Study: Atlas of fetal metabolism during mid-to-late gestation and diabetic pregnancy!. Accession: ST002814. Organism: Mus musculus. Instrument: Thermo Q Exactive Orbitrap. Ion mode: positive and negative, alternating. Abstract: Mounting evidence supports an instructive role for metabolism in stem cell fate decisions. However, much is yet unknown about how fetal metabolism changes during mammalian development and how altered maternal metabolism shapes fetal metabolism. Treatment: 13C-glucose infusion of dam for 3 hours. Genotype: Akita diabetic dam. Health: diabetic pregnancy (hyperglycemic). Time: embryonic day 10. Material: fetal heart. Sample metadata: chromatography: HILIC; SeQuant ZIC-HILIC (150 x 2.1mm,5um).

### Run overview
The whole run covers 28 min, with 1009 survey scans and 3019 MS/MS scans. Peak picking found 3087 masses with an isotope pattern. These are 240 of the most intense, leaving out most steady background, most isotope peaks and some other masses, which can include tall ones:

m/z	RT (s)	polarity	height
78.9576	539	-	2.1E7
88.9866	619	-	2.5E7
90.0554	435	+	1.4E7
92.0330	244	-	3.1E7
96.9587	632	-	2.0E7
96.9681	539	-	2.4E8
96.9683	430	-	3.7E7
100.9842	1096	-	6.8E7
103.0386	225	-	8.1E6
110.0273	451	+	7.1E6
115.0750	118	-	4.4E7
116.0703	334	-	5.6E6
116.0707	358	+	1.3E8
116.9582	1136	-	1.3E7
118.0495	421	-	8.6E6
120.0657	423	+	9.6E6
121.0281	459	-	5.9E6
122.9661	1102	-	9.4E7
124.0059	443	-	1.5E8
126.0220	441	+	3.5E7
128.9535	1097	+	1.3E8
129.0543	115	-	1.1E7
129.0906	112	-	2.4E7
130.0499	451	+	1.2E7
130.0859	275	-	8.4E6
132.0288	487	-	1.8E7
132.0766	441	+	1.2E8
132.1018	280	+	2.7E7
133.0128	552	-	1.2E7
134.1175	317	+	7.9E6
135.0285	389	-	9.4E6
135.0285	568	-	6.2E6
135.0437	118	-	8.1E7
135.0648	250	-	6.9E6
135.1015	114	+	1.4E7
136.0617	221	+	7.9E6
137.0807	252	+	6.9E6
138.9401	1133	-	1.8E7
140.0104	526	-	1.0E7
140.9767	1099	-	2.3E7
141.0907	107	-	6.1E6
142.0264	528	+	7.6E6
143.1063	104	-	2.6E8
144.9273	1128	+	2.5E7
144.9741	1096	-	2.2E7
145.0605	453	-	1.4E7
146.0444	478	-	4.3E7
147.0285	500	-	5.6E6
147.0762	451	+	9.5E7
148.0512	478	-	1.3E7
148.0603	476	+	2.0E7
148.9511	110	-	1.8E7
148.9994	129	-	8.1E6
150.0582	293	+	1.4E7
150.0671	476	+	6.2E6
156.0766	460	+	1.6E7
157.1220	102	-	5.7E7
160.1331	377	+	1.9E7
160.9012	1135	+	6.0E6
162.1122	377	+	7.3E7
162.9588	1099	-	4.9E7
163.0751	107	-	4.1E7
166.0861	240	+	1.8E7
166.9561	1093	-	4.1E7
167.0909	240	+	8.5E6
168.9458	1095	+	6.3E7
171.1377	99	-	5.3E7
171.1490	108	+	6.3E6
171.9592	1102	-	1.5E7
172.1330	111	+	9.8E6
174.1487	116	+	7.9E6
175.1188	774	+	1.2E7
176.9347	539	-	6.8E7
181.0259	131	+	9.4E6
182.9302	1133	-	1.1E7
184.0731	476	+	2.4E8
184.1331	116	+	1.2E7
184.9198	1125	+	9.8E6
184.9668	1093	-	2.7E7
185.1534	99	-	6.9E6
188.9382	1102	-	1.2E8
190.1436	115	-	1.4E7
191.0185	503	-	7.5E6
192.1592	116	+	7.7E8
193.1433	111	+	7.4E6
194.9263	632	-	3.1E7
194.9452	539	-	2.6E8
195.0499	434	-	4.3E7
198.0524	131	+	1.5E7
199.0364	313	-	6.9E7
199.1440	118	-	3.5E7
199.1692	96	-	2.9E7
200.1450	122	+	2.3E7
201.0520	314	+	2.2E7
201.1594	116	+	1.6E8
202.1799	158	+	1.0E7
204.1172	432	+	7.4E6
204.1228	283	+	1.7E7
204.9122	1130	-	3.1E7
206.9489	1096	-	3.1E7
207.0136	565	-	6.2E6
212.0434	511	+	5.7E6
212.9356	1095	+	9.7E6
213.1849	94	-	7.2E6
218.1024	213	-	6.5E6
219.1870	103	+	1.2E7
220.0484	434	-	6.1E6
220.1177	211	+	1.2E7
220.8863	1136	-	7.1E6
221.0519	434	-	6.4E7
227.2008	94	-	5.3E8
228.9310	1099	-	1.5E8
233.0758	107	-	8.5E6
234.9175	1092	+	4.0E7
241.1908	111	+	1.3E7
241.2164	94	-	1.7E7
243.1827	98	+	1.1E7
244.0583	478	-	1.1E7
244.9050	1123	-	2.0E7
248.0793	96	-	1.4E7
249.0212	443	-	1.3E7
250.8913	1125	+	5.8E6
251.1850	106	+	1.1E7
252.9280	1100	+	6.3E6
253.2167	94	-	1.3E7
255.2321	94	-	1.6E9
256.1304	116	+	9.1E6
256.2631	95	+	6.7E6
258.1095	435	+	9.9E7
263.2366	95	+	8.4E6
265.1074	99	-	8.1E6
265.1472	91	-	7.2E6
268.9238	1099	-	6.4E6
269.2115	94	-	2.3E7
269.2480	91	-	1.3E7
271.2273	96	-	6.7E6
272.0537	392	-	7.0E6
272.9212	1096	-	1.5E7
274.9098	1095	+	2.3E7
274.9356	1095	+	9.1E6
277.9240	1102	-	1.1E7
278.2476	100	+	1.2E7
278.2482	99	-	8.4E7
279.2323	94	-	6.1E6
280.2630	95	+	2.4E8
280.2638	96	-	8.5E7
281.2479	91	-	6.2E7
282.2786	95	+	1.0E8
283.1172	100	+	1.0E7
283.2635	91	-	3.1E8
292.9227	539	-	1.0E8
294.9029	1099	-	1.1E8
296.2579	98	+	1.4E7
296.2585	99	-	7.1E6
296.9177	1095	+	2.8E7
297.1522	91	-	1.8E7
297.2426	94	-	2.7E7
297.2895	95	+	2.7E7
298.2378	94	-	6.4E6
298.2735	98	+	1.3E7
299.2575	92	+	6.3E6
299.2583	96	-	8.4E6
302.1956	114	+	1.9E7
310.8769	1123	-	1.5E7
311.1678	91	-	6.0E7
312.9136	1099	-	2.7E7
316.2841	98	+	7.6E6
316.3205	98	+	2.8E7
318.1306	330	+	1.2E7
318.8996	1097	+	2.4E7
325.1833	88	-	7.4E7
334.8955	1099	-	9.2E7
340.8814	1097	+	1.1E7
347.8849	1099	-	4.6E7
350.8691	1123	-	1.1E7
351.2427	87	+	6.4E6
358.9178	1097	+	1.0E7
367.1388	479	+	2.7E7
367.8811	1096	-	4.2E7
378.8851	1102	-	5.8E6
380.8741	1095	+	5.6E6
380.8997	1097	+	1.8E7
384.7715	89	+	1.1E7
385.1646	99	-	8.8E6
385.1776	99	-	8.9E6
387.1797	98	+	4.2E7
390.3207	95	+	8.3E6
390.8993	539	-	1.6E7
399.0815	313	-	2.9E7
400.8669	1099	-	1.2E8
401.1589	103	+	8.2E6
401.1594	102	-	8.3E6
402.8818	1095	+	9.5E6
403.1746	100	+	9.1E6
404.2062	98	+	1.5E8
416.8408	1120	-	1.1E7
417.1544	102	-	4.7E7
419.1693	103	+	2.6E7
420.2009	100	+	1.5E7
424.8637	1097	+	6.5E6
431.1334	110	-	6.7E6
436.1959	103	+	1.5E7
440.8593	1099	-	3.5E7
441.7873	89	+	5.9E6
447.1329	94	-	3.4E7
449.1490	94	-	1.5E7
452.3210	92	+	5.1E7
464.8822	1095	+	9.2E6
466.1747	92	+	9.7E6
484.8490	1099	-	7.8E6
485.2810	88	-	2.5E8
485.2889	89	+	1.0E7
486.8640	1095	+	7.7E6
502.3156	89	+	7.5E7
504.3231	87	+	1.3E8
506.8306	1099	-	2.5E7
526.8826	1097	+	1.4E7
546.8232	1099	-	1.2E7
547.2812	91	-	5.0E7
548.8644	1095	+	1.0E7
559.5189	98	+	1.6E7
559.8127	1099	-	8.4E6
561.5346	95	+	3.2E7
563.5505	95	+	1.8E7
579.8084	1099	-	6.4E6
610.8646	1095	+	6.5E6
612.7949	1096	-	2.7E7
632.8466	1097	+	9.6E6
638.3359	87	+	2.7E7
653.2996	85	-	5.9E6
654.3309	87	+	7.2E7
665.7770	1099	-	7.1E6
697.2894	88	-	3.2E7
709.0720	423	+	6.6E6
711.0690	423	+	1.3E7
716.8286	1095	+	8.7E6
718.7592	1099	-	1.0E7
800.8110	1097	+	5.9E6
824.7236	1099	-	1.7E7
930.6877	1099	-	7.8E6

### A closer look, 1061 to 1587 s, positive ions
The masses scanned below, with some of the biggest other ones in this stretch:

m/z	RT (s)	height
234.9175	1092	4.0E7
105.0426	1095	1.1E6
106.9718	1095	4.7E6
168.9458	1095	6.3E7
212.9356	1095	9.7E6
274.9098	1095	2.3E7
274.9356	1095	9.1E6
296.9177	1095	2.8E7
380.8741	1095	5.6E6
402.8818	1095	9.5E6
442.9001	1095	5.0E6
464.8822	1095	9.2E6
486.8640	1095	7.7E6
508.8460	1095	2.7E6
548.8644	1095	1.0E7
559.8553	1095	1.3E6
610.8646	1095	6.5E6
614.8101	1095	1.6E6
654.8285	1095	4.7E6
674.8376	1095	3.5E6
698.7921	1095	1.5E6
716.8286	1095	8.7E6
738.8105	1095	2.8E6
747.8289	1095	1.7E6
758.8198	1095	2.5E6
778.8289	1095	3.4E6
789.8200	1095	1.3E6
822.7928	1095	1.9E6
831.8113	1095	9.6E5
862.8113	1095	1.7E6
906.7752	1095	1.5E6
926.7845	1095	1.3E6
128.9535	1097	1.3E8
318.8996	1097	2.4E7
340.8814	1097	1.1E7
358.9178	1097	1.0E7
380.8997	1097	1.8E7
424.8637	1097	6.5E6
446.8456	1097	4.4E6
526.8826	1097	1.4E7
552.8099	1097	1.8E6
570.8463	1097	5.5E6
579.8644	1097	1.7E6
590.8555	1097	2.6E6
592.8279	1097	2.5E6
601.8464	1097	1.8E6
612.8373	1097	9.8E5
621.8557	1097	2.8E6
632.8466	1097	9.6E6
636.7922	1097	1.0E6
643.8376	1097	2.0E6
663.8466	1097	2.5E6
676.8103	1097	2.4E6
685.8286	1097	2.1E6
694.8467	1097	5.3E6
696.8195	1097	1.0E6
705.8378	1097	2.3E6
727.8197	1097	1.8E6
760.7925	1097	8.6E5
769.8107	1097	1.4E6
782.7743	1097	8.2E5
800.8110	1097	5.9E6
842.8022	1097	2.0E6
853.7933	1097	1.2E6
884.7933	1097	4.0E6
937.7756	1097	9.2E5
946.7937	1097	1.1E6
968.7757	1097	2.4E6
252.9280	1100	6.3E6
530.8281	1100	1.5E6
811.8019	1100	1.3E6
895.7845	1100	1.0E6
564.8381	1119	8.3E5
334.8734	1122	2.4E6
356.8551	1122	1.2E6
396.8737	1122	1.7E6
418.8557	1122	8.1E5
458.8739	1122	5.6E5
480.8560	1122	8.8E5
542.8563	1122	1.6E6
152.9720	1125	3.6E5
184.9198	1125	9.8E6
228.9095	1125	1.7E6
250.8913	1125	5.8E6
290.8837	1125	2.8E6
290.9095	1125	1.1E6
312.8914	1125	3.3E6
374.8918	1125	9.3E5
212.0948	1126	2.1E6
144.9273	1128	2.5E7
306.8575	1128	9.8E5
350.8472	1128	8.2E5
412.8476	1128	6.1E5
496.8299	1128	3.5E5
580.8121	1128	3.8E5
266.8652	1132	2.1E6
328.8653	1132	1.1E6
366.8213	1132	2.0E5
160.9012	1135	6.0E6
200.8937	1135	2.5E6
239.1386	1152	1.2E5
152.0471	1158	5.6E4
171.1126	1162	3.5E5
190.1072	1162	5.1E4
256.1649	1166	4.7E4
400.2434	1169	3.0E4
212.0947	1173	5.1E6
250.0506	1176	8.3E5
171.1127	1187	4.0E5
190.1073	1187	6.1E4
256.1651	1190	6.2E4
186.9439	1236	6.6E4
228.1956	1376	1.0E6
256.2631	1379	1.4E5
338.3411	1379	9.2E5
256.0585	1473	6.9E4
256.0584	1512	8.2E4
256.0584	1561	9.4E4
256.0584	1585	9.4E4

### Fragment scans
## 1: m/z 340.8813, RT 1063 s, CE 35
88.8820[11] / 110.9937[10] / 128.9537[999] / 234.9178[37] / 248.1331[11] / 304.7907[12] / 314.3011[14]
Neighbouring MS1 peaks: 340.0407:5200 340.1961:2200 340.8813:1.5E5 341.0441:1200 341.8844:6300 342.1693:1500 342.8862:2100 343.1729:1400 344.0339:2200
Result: Likely inorganic or metal-containing ion. Confidence 0.65.

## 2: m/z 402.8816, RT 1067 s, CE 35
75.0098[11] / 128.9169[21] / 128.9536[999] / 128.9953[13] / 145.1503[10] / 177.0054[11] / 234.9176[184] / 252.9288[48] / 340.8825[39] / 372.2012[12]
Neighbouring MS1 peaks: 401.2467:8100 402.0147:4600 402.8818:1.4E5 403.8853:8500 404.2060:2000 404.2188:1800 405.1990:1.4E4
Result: Likely inorganic or metal-containing ion. Confidence 0.80.

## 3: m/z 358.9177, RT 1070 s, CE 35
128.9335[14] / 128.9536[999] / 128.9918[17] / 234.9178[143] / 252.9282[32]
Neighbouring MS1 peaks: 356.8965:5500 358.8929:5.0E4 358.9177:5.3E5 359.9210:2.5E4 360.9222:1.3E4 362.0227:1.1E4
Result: Likely inorganic or metal-containing ion. Confidence 0.80.

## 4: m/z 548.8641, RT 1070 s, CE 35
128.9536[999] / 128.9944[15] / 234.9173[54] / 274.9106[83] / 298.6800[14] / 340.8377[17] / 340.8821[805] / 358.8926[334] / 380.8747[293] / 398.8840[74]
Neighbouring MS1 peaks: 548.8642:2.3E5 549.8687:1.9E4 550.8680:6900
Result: Likely inorganic or metal-containing ion. Confidence 0.80.

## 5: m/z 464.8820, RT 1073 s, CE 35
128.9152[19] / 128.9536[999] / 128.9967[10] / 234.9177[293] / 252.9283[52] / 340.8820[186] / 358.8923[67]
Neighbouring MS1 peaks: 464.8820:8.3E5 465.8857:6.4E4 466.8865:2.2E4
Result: Likely inorganic or metal-containing ion. Confidence 0.80.

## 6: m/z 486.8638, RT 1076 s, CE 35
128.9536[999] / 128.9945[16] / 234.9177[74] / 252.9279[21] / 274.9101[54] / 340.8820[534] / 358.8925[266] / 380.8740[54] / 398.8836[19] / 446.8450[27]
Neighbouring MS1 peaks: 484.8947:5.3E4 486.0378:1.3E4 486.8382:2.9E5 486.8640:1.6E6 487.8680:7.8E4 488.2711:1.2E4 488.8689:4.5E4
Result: Likely inorganic or metal-containing ion. Confidence 0.80.

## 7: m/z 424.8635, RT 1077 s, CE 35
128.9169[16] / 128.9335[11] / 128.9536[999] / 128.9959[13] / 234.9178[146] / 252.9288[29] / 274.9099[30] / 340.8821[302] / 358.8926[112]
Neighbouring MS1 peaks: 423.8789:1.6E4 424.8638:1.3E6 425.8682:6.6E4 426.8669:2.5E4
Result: Likely inorganic or metal-containing ion. Confidence 0.80.

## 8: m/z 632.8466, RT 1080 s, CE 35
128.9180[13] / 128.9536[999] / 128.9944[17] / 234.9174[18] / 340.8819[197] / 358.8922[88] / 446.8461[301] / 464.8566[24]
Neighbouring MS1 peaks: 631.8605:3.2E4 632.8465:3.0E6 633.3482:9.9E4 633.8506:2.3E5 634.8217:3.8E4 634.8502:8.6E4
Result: Likely inorganic or metal-containing ion. Confidence 0.80.

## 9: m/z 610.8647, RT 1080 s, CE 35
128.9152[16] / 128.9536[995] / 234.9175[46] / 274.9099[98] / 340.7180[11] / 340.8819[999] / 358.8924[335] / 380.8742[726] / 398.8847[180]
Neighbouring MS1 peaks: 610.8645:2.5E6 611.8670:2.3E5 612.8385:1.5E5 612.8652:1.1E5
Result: Likely inorganic or metal-containing ion. Confidence 0.80.

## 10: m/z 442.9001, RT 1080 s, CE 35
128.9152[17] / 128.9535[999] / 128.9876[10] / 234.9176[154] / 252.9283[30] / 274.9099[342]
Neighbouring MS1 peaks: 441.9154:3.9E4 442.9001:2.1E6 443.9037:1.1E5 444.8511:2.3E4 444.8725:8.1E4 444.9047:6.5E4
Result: Likely inorganic or metal-containing ion. Confidence 0.80.

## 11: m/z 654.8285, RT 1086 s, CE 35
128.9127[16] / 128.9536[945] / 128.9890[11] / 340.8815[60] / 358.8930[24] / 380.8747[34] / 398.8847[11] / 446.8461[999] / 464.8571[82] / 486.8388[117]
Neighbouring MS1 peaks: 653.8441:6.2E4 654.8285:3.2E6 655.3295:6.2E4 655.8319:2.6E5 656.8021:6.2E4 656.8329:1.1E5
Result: Likely inorganic or metal-containing ion. Confidence 0.80.

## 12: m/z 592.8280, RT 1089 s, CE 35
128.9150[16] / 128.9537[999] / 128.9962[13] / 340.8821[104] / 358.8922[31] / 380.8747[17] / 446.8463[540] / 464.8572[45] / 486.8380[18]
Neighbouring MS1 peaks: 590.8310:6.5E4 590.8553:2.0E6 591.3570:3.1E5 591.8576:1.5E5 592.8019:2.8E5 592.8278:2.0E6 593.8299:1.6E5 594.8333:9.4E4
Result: Likely inorganic or metal-containing ion. Confidence 0.80.

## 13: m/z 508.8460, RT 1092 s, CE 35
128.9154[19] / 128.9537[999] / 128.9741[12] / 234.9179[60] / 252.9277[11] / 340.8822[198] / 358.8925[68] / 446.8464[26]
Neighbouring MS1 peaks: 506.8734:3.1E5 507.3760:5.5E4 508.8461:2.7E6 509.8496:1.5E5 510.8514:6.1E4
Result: Likely inorganic or metal-containing ion. Confidence 0.80.

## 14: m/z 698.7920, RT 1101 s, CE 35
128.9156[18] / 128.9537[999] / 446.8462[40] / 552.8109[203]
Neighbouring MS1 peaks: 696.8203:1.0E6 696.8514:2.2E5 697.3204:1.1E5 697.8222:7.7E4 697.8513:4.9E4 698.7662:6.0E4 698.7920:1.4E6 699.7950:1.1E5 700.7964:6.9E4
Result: Likely inorganic or metal-containing ion. Confidence 0.80.

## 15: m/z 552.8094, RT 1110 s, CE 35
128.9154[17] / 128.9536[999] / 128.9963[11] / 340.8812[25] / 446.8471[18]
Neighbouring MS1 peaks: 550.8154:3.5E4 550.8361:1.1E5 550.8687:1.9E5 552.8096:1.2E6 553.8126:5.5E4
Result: Likely inorganic or metal-containing ion. Confidence 0.80.

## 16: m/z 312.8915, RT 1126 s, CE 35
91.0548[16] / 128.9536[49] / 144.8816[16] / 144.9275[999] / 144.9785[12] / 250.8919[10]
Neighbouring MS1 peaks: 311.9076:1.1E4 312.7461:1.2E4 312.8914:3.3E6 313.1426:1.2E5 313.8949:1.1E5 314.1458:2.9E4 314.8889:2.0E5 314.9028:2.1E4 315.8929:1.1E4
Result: Likely inorganic or metal-containing ion. Confidence 0.80.

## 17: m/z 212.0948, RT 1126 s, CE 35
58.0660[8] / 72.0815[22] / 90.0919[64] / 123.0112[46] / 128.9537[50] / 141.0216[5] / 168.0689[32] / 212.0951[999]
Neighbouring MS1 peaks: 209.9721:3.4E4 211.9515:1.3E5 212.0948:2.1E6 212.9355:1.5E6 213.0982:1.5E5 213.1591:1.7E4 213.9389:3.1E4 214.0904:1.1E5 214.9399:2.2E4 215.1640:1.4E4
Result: Ion formula C7H18NO4S+; adduct and structure open. Confidence 1.00.
Peaks:
- 212.0951 = C7H18NO4S+ (precursor)
- 168.0689 = C5H14NO3S+ loss of C2H4O
- 141.0216 = C3H9O4S+ loss of C4H9N
- 123.0112 = C3H7O3S+ loss of C4H11NO
- 90.0919 = C4H12NO+
- 72.0815 = C4H10N+
- 58.0660 = C3H8N+

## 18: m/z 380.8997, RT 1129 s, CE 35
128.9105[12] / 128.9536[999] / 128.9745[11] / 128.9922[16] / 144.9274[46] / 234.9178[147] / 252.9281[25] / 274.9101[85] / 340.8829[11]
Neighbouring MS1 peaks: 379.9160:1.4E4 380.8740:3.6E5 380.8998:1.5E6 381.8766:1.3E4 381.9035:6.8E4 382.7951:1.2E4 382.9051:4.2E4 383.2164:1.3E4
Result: Likely inorganic or metal-containing ion. Confidence 0.80.

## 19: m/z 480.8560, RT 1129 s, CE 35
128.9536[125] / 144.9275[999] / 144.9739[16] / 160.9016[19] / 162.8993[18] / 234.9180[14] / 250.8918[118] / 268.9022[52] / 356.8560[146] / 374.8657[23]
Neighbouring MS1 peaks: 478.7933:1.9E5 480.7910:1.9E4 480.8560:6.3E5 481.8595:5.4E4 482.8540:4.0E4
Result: Likely inorganic or metal-containing ion. Confidence 0.80.

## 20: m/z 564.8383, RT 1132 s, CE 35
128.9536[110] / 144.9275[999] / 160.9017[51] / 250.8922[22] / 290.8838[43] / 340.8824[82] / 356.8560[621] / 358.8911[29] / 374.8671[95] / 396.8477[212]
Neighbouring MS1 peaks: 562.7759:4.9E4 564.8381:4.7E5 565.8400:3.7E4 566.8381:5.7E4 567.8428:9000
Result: Likely inorganic or metal-containing ion. Confidence 0.80.

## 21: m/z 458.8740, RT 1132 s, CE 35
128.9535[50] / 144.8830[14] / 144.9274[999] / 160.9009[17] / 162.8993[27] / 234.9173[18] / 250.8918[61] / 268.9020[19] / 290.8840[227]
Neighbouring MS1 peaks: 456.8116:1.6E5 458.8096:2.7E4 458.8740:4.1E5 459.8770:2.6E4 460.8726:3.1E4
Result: Likely inorganic or metal-containing ion. Confidence 0.80.

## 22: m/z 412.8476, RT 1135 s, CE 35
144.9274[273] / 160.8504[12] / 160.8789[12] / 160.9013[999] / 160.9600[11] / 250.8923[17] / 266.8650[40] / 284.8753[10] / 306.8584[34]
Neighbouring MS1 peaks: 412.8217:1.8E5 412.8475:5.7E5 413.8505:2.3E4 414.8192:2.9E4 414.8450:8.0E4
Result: Likely inorganic or metal-containing ion. Confidence 0.80.

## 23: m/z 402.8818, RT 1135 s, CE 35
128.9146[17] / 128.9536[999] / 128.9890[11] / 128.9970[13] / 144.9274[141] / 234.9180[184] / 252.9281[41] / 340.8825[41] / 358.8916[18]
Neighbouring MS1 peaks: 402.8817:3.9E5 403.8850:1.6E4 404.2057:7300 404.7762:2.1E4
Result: Likely inorganic or metal-containing ion. Confidence 0.80.

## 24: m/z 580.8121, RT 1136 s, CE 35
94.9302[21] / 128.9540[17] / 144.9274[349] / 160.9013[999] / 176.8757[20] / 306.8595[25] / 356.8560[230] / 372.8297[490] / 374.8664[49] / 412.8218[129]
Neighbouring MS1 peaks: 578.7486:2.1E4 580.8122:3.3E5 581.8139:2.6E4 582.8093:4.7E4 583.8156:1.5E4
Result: Likely inorganic or metal-containing ion. Confidence 0.80.

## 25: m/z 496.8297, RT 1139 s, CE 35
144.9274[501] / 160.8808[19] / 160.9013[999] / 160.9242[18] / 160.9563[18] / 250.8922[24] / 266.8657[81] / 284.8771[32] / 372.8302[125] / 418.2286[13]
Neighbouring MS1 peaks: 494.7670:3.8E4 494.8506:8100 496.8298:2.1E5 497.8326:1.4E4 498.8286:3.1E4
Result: Likely inorganic or metal-containing ion. Confidence 0.65.

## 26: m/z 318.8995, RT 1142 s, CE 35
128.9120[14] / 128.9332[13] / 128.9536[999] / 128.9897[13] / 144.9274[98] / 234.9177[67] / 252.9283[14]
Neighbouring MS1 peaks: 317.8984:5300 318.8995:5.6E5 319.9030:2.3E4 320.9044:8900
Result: Likely inorganic or metal-containing ion. Confidence 0.80.

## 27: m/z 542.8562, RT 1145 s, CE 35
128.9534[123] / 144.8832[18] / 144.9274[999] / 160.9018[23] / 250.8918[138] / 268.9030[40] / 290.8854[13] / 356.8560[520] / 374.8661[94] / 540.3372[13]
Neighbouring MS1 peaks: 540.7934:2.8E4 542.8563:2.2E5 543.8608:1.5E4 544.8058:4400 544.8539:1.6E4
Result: Likely inorganic or metal-containing ion. Confidence 0.80.

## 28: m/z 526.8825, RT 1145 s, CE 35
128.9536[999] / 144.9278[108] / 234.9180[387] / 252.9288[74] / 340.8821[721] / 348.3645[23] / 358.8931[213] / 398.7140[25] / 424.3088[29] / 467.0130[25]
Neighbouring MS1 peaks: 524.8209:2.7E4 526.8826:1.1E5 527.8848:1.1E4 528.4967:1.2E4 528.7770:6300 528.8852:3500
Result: Likely inorganic or metal-containing ion. Confidence 0.80.

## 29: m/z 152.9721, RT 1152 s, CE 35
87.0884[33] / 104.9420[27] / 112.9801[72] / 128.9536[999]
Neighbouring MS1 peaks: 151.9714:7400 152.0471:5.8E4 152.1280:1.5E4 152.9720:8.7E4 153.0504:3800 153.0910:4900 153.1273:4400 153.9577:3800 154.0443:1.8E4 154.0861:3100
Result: Likely inorganic or metal-containing ion. Confidence 0.65.

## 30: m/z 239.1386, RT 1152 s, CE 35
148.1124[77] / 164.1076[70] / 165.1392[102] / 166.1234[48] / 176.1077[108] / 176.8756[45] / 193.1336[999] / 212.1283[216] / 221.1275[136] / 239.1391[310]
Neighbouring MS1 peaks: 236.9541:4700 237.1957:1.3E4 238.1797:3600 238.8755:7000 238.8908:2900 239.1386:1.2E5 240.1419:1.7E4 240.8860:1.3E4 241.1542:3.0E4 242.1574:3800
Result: Ion formula C12H19N2O3+; adduct and structure open. Confidence 0.98. Likely class: Carboxylic acids and derivatives.
Chance of each structure for C12H18N2O3 [M+H]+:
- O=C(O)C1C2CNCC(C2)C2CCCC(=O)N21, p=0.04
- 2-amino-6-(2-formyl-5-methylpyrrol-1-yl)hexanoic acid, Cc1ccc(C=O)n1CCCCC(N)C(=O)O (in silico), p=0.04
- O=C(O)C1CC2(CN1)CC1(CCCC1)NC2=O, p=0.03
- none of these, p=0.89
Peaks:
- 239.1391 = C12H19N2O3+ (precursor)
- 221.1275 = C12H17N2O2+ loss of H2O
- 212.1283 = C11H18NO3+ loss of HCN
- 193.1336 = C11H17N2O+ loss of CH2O2
- 176.1077 = C11H14NO+ loss of CH5NO2
- 166.1234 = C10H16NO+ loss of C2H3NO2
- 165.1392 = C10H17N2+ loss of C2H2O3
- 164.1076 = C10H14NO+ loss of C2H5NO2
- 148.1124 = C10H14N+ loss of C2H5NO3

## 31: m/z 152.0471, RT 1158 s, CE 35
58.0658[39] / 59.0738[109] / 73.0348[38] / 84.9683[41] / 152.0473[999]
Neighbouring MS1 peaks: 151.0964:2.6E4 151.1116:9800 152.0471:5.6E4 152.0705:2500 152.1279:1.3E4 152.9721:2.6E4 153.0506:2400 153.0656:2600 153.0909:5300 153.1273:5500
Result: Ion formula C6H11KNO+; adduct and structure open. This ion alone may not settle the call. Confidence 0.91.
Peaks:
- 152.0473 = C6H11KNO+ (precursor)
- 58.0658 = C3H8N+ loss of C3H3KO

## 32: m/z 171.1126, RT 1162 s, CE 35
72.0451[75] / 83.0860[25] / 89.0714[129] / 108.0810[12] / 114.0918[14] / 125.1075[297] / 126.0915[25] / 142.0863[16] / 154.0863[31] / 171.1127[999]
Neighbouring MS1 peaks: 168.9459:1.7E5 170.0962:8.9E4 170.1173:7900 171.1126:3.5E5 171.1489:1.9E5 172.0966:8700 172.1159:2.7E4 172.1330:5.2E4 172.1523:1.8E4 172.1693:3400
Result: Ion formula C8H15N2O2+; adduct and structure open. Confidence 0.99.
Chance of each structure for C8H14N2O2 [M+H]+:
- 1,5-diazecane-2,6-dione, O=C1CCCCNC(=O)CCN1, p=0.10
- none of these, p=0.90
Peaks:
- 171.1127 = C8H15N2O2+ (precursor)
- 154.0863 = C8H12NO2+ loss of NH3
- 142.0863 = C7H12NO2+ loss of CH3N
- 126.0915 = C7H12NO+ loss of CH3NO
- 125.1075 = C7H13N2+ loss of CH2O2
- 114.0918 = C6H12NO+ loss of C2H3NO
- 108.0810 = C7H10N+ loss of CH5NO2
- 89.0714 = C3H9N2O+ loss of C5H6O
- 83.0860 = C6H11+ loss of C2H4N2O2
- 72.0451 = C3H6NO+ loss of C5H9NO

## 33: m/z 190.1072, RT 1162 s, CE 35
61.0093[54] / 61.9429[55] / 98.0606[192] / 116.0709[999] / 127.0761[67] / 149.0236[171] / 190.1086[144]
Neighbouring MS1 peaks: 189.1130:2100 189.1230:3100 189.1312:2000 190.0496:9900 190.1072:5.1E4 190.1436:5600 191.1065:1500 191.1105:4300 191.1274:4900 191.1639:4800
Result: Ion formula C8H16NO4+; adduct and structure open. Confidence 1.00.
Peaks:
- 190.1086 = C8H16NO4+ (precursor)
- 127.0761 = C7H11O2+ loss of CH5NO2
- 116.0709 = C5H10NO2+ loss of C3H6O2
- 98.0606 = C5H8NO+ loss of C3H8O3

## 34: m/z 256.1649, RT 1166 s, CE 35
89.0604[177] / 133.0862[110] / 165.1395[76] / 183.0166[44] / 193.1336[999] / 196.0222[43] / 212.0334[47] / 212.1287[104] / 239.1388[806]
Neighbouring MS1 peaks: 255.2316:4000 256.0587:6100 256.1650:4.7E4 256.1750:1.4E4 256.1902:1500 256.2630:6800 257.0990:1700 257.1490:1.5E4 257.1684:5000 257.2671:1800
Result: C12H22N3O3+; most likely C12H18N2O3 as [M+NH4]+. No structure assigned. Confidence 0.93.
Peaks:
- 239.1388 = C12H19N2O3+ loss of NH3
- 212.1287 = C11H18NO3+ loss of CH4N2
- 193.1336 = C11H17N2O+ loss of CH5NO2
- 165.1395 = C10H17N2+ loss of C2H5NO3

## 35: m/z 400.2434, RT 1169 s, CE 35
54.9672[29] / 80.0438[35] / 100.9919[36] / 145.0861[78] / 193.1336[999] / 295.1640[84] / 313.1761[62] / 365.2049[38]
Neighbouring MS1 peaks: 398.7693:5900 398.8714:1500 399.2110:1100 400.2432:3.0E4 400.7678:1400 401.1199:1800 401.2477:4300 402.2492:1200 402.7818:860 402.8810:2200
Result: Candidate ion formulas, none certain: C19H34N3O6+ 0.52. If right, neutral C19H33N3O6, [M+H]+. Under C19H34N3O6+: fragment formulas: 313.1761 C15H25N2O5+, 295.1640 C15H23N2O4+, 193.1336 C11H17N2O+, 145.0861 C7H13O3+. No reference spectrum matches.

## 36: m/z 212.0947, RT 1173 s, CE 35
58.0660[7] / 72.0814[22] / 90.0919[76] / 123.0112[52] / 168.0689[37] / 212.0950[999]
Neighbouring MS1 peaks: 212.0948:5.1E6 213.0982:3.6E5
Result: Ion formula C7H18NO4S+; adduct and structure open. Confidence 1.00.
Peaks:
- 212.0950 = C7H18NO4S+ (precursor)
- 168.0689 = C5H14NO3S+ loss of C2H4O
- 123.0112 = C3H7O3S+ loss of C4H11NO
- 90.0919 = C4H12NO+
- 72.0814 = C4H10N+
- 58.0660 = C3H8N+

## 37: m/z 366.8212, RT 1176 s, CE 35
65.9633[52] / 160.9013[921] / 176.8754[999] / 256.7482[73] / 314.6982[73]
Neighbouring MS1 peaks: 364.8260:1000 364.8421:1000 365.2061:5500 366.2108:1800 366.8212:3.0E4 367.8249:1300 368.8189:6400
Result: Likely inorganic or metal-containing ion. Confidence 0.65.

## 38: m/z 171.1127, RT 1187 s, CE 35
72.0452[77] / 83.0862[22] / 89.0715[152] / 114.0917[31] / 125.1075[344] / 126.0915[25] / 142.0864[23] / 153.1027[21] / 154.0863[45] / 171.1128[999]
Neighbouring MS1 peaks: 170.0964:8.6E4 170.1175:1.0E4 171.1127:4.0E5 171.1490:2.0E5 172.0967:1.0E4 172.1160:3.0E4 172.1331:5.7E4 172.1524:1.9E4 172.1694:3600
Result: Ion formula C8H15N2O2+; adduct and structure open. Confidence 0.99.
Chance of each structure for C8H14N2O2 [M+H]+:
- 1,5-diazecane-2,6-dione, O=C1CCCCNC(=O)CCN1, p=0.10
- none of these, p=0.90
Peaks:
- 171.1128 = C8H15N2O2+ (precursor)
- 154.0863 = C8H12NO2+ loss of NH3
- 153.1027 = C8H13N2O+ loss of H2O
- 142.0864 = C7H12NO2+ loss of CH3N
- 126.0915 = C7H12NO+ loss of CH3NO
- 125.1075 = C7H13N2+ loss of CH2O2
- 114.0917 = C6H12NO+ loss of C2H3NO
- 89.0715 = C3H9N2O+ loss of C5H6O
- 83.0862 = C6H11+ loss of C2H4N2O2
- 72.0452 = C3H6NO+ loss of C5H9NO

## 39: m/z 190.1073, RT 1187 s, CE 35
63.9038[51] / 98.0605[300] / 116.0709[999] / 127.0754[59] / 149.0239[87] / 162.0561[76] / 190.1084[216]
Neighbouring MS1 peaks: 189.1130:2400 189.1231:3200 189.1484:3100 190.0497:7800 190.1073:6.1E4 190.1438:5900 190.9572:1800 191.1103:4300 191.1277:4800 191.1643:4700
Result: Ion formula C8H16NO4+; adduct and structure open. Confidence 1.00. Likely class: Carboxylic acids and derivatives.
Peaks:
- 190.1084 = C8H16NO4+ (precursor)
- 127.0754 = C7H11O2+ loss of CH5NO2
- 116.0709 = C5H10NO2+ loss of C3H6O2
- 98.0605 = C5H8NO+ loss of C3H8O3

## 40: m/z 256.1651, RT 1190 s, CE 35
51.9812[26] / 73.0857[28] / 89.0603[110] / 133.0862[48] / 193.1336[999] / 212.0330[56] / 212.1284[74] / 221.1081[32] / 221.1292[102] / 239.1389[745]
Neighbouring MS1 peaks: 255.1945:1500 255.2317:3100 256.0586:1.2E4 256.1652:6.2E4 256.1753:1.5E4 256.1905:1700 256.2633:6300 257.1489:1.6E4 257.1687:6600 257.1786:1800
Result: C12H22N3O3+; most likely C12H18N2O3 as [M+NH4]+. No structure assigned. Confidence 0.94.
Peaks:
- 239.1389 = C12H19N2O3+ loss of NH3
- 221.1292 = C12H17N2O2+ loss of H2O + NH3
- 212.1284 = C11H18NO3+ loss of CH4N2
- 193.1336 = C11H17N2O+ loss of CH5NO2

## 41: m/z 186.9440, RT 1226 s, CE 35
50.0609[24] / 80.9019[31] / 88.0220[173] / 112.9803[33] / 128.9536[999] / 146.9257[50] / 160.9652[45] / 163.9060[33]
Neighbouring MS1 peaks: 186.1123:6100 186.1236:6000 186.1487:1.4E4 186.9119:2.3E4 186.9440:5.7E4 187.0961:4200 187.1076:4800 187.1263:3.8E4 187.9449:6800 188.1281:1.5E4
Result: Likely inorganic or metal-containing ion. Confidence 0.80. The spectrum may be mixed.

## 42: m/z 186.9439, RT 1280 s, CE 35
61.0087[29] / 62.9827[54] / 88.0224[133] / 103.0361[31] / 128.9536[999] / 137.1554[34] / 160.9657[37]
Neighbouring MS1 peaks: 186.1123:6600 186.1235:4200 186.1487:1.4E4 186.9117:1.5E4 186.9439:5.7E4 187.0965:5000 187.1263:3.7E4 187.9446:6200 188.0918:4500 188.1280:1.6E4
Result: Likely inorganic or metal-containing ion. Confidence 0.80. The spectrum may be mixed.

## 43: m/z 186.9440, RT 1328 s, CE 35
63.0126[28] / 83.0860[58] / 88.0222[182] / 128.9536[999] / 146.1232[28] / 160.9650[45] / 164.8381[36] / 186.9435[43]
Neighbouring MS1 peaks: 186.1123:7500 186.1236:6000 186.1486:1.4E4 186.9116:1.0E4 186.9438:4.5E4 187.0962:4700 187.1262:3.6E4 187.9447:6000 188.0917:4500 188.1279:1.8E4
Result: Likely inorganic or metal-containing ion. Confidence 0.80. The spectrum may be mixed.

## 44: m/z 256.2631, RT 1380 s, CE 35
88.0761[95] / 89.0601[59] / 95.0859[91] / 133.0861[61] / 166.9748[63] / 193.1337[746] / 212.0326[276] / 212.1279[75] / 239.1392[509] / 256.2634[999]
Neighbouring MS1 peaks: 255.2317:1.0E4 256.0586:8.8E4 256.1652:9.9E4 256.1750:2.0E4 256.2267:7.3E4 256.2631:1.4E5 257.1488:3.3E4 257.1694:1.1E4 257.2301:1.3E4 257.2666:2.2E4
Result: Ion formula probably C16H34NO+. Some main peaks are unassigned, so the spectrum may be mixed. The spectrum may be mixed.

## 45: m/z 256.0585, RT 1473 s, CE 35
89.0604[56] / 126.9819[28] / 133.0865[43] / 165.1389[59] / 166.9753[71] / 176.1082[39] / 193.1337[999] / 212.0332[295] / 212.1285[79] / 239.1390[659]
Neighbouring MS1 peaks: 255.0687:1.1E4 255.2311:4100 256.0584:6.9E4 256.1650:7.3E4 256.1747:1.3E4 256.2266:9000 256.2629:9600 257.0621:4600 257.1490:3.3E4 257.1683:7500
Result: Low-mass fragments fit 89.0604 C4H9O2+. No confident formula. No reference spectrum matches. The spectrum may be mixed.

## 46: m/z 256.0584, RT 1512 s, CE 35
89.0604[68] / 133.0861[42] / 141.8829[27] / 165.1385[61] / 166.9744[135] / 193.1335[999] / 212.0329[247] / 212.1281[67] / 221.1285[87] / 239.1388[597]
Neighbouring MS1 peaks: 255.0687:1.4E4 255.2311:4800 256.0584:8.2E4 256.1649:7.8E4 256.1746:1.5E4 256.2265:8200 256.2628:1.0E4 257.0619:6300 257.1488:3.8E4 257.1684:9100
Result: Low-mass fragments fit 89.0604 C4H9O2+. No confident formula. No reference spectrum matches. The spectrum may be mixed.

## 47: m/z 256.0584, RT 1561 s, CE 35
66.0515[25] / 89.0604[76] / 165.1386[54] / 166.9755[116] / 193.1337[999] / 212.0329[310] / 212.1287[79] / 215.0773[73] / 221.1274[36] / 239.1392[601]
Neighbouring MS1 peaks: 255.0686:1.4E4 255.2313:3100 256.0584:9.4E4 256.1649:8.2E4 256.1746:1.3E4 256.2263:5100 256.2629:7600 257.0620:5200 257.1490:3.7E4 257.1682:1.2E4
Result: Low-mass fragments fit 89.0604 C4H9O2+. No confident formula. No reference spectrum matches. The spectrum may be mixed.

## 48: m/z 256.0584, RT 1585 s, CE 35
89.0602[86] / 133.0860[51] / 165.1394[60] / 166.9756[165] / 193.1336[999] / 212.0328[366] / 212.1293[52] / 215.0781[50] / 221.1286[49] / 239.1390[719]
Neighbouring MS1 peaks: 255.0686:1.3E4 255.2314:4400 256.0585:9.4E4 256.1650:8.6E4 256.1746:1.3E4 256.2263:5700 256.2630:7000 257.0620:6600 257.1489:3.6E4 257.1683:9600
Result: Low-mass fragments fit 89.0602 C4H9O2+. No confident formula. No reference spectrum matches. The spectrum may be mixed.

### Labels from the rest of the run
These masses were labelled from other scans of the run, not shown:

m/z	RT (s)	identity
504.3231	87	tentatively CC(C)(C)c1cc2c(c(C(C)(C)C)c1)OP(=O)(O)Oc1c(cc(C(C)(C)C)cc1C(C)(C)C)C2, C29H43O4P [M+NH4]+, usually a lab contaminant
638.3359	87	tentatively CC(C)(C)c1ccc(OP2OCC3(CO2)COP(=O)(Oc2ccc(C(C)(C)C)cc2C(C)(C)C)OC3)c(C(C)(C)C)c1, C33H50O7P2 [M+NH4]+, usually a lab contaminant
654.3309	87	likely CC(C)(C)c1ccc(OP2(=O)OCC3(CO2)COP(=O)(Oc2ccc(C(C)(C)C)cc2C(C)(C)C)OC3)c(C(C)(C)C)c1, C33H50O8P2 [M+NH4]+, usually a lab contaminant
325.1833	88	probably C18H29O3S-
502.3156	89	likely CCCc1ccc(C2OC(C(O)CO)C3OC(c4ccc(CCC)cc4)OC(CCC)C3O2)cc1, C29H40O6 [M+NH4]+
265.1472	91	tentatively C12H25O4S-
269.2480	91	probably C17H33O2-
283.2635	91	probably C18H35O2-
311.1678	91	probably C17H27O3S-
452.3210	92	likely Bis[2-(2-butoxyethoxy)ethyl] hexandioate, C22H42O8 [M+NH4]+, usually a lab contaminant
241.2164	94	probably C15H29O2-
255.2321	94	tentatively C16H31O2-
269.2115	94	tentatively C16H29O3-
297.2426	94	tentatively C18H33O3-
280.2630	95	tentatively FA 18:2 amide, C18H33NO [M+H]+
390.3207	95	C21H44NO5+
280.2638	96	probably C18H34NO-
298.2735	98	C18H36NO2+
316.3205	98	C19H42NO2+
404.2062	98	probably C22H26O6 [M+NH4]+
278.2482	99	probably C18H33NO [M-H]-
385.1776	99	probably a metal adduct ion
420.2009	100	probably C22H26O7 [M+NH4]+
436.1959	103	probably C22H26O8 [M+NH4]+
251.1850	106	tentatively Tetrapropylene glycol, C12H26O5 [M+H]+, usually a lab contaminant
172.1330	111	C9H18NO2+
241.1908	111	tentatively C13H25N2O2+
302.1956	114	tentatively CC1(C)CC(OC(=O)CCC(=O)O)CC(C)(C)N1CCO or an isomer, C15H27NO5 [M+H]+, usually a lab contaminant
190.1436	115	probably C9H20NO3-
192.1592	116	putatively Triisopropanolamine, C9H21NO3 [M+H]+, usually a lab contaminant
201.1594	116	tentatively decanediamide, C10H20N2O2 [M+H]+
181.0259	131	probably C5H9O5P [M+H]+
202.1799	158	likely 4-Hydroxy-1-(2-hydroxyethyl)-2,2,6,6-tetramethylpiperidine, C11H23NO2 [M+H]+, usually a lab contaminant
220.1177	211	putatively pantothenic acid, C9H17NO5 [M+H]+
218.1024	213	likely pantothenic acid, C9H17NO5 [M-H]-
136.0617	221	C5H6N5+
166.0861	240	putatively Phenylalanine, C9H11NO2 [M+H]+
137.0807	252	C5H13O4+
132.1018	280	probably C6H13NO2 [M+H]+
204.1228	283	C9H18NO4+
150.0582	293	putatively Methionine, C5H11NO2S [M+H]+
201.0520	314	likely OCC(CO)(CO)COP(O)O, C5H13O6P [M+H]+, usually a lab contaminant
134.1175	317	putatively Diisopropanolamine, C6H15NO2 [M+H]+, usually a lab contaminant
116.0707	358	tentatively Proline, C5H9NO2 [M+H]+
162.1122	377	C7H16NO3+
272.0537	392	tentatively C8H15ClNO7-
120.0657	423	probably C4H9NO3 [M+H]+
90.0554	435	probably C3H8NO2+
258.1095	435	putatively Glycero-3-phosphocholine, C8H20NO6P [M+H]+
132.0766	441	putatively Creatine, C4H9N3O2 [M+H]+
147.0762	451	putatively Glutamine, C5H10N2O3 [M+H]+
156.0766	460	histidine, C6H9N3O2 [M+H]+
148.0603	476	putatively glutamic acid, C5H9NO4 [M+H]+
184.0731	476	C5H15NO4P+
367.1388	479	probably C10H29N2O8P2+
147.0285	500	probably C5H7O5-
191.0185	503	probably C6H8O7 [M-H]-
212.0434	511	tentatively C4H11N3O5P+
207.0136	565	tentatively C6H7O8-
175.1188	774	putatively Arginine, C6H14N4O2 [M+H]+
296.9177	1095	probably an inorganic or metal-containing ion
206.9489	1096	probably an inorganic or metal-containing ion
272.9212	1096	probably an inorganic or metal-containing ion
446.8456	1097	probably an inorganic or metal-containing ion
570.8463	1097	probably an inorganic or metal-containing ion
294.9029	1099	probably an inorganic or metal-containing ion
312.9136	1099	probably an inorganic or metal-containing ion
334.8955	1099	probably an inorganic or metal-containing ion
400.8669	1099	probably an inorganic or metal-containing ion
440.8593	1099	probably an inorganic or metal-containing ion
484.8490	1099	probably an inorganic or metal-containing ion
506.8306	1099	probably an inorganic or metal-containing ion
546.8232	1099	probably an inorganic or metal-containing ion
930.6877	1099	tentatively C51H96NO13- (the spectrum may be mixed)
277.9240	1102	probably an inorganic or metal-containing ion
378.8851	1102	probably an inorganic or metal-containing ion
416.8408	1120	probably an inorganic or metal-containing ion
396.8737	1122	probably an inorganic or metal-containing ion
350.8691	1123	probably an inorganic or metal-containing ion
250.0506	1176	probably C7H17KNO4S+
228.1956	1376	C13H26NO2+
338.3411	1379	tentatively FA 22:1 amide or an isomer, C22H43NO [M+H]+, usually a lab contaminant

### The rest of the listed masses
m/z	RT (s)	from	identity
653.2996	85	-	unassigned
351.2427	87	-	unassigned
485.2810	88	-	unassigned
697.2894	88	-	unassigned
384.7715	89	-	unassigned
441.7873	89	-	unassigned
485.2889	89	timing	probably [M+H]+ of the molecule that gives 502.3156 (C29H40O6)
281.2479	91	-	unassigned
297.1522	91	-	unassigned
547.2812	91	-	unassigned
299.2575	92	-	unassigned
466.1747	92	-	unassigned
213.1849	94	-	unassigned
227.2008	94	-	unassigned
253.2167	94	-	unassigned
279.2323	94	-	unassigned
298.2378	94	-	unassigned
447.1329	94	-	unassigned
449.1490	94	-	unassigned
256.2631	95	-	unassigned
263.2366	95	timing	probably [M+H-NH3]+ of the molecule that gives 280.2630 (tentatively FA 18:2 amide)
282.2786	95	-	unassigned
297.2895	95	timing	probably [M+NH4]+ of the molecule that gives 280.2630 (tentatively FA 18:2 amide)
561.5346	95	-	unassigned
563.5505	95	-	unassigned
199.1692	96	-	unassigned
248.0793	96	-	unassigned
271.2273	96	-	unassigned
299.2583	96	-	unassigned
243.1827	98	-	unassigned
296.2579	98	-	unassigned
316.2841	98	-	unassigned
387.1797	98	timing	probably [M+H]+ of the molecule that gives 404.2062 (C22H26O6)
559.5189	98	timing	probably [2M+H]+ of the molecule that gives 280.2630 (tentatively FA 18:2 amide)
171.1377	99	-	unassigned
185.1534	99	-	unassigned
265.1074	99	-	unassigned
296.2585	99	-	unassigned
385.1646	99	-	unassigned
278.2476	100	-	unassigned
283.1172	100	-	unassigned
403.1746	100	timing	probably [M+H]+ of the molecule that gives 420.2009 (C22H26O7)
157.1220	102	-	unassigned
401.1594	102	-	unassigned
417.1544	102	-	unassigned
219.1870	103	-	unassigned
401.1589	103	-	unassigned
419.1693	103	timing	probably [M+H]+ of the molecule that gives 436.1959 (C22H26O8)
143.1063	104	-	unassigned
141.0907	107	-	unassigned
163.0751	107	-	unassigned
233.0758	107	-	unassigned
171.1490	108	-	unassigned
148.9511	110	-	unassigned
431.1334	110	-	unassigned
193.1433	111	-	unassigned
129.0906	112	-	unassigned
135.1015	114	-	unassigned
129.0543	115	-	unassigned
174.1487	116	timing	probably [M+H-H2O]+ of the molecule that gives 192.1592 (putatively Triisopropanolamine), usually a lab contaminant
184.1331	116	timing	probably [M+H-NH3]+ of the molecule that gives 201.1594 (tentatively decanediamide)
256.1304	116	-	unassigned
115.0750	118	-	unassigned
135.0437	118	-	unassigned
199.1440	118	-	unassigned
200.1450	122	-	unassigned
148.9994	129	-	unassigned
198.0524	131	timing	probably [M+NH4]+ of the molecule that gives 181.0259 (C5H9O5P)
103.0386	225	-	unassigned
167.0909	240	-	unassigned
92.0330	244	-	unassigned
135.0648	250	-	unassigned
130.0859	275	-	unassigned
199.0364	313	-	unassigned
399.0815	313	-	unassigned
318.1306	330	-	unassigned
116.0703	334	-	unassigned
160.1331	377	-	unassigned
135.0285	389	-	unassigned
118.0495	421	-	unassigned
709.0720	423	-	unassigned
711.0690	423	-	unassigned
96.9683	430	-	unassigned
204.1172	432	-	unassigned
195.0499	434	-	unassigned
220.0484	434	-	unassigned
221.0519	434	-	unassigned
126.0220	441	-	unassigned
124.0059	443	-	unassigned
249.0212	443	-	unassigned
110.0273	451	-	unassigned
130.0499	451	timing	probably [M+H-NH3]+ of the molecule that gives 147.0762 (putatively Glutamine)
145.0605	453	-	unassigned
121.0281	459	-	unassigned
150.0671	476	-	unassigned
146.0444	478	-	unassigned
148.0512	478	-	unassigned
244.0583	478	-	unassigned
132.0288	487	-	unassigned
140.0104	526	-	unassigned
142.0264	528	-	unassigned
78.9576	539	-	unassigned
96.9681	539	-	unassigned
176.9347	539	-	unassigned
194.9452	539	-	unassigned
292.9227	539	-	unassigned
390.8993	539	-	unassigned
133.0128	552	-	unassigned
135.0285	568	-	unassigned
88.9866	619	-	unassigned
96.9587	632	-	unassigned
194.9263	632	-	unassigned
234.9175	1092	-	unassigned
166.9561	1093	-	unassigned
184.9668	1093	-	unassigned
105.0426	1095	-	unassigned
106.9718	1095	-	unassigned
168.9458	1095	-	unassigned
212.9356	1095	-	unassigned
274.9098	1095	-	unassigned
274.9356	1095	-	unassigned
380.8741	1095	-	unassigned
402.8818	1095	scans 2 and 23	probably an inorganic or metal-containing ion
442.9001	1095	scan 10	probably an inorganic or metal-containing ion
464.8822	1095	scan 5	probably an inorganic or metal-containing ion
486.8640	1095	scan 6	probably an inorganic or metal-containing ion
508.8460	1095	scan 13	probably an inorganic or metal-containing ion
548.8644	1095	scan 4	probably an inorganic or metal-containing ion
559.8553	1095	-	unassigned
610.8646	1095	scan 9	probably an inorganic or metal-containing ion
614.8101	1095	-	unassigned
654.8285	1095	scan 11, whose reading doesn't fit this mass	unassigned
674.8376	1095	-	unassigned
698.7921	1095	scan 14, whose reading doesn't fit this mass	unassigned
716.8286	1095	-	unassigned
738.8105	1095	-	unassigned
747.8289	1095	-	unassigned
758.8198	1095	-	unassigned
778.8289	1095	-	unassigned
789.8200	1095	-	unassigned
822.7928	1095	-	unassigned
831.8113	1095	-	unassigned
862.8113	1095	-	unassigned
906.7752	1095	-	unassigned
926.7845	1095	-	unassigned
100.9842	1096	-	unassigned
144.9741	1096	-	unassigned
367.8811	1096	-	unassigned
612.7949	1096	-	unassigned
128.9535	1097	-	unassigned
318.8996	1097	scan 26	probably an inorganic or metal-containing ion
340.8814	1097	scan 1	probably an inorganic or metal-containing ion
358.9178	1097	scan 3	probably an inorganic or metal-containing ion
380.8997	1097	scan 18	probably an inorganic or metal-containing ion
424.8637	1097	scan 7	probably an inorganic or metal-containing ion
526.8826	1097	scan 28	probably an inorganic or metal-containing ion
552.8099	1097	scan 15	probably an inorganic or metal-containing ion
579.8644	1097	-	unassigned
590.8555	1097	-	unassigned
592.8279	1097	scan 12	probably an inorganic or metal-containing ion
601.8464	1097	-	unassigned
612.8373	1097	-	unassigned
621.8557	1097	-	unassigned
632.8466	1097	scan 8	probably an inorganic or metal-containing ion
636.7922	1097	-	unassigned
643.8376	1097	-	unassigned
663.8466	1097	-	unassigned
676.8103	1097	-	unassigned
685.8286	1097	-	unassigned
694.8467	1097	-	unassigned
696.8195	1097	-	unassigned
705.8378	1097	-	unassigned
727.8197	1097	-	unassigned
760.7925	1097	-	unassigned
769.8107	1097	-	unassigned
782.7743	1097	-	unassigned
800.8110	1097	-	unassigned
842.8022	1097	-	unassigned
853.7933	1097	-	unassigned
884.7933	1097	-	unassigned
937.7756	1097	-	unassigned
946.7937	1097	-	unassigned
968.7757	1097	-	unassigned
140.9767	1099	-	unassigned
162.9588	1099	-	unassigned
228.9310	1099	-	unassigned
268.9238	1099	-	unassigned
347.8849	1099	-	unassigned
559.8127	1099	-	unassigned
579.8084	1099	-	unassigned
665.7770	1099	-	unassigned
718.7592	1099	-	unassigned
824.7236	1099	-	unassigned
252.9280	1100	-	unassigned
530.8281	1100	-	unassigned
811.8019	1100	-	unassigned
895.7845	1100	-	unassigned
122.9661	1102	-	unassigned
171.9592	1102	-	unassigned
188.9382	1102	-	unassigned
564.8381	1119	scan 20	probably an inorganic or metal-containing ion
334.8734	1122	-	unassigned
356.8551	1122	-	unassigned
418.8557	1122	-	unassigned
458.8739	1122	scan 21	probably an inorganic or metal-containing ion
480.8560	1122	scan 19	probably an inorganic or metal-containing ion
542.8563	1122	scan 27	probably an inorganic or metal-containing ion
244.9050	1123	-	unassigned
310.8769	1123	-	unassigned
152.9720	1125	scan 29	probably an inorganic or metal-containing ion
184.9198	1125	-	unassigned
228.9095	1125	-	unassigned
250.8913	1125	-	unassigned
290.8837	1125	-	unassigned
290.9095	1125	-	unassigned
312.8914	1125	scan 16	probably an inorganic or metal-containing ion
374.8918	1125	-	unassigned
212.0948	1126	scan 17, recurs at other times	C7H18NO4S+ (perhaps background, or a peak's tail)
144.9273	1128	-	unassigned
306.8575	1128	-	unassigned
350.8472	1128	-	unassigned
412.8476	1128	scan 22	probably an inorganic or metal-containing ion
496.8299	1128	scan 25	probably an inorganic or metal-containing ion
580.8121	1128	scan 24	probably an inorganic or metal-containing ion
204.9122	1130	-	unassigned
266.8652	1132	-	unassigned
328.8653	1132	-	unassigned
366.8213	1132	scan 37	probably an inorganic or metal-containing ion
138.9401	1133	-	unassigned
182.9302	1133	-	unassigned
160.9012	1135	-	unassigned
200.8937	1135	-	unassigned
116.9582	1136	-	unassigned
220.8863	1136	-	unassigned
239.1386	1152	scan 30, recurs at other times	C12H19N2O3+ (perhaps background, or a peak's tail)
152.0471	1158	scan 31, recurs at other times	probably C6H11KNO+ (perhaps background, or a peak's tail)
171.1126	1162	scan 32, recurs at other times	C8H15N2O2+ (perhaps background, or a peak's tail)
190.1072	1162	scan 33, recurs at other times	C8H16NO4+ (perhaps background, or a peak's tail)
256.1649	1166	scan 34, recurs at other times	probably C12H18N2O3 [M+NH4]+ (perhaps background, or a peak's tail)
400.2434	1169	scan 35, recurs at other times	unassigned (perhaps background, or a peak's tail)
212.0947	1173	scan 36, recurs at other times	C7H18NO4S+ (perhaps background, or a peak's tail)
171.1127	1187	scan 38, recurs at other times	C8H15N2O2+ (perhaps background, or a peak's tail)
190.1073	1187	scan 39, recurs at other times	C8H16NO4+ (perhaps background, or a peak's tail)
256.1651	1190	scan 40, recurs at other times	probably C12H18N2O3 [M+NH4]+ (perhaps background, or a peak's tail)
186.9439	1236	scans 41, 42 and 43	probably an inorganic or metal-containing ion
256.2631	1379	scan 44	tentatively C16H34NO+ (the spectrum may be mixed)
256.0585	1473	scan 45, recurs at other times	unassigned (perhaps background, or a peak's tail)
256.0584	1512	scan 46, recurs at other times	unassigned (perhaps background, or a peak's tail)
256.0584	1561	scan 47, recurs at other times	unassigned (perhaps background, or a peak's tail)
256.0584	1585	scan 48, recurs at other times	unassigned (perhaps background, or a peak's tail)

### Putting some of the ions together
- At 89 s, 2 masses probably come from one molecule, likely CCCc1ccc(C2OC(C(O)CO)C3OC(c4ccc(CCC)cc4)OC(CCC)C3O2)cc1 (C29H40O6): 502.3156 [M+NH4]+ and 485.2889 [M+H]+.
- At 95 s, 4 masses probably come from one molecule, tentatively FA 18:2 amide (C18H33NO): 280.2630 [M+H]+, 297.2895 [M+NH4]+, 559.5189 [2M+H]+ and 263.2366 [M+H-NH3]+.
- At 98 s, 2 masses probably come from one molecule, C22H26O6: 404.2062 [M+NH4]+ and 387.1797 [M+H]+.
- At 100 s, 2 masses probably come from one molecule, C22H26O7: 420.2009 [M+NH4]+ and 403.1746 [M+H]+.
- At 103 s, 2 masses probably come from one molecule, C22H26O8: 436.1959 [M+NH4]+ and 419.1693 [M+H]+.
- At 116 s, 2 masses probably come from one molecule, putatively Triisopropanolamine (C9H21NO3), usually a lab contaminant: 192.1592 [M+H]+ and 174.1487 [M+H-H2O]+.
- At 116 s, 2 masses probably come from one molecule, tentatively decanediamide (C10H20N2O2): 201.1594 [M+H]+ and 184.1331 [M+H-NH3]+.
- At 131 s, 2 masses probably come from one molecule, C5H9O5P: 181.0259 [M+H]+ and 198.0524 [M+NH4]+.
- At 451 s, 2 masses probably come from one molecule, putatively Glutamine (C5H10N2O3): 147.0762 [M+H]+ and 130.0499 [M+H-NH3]+.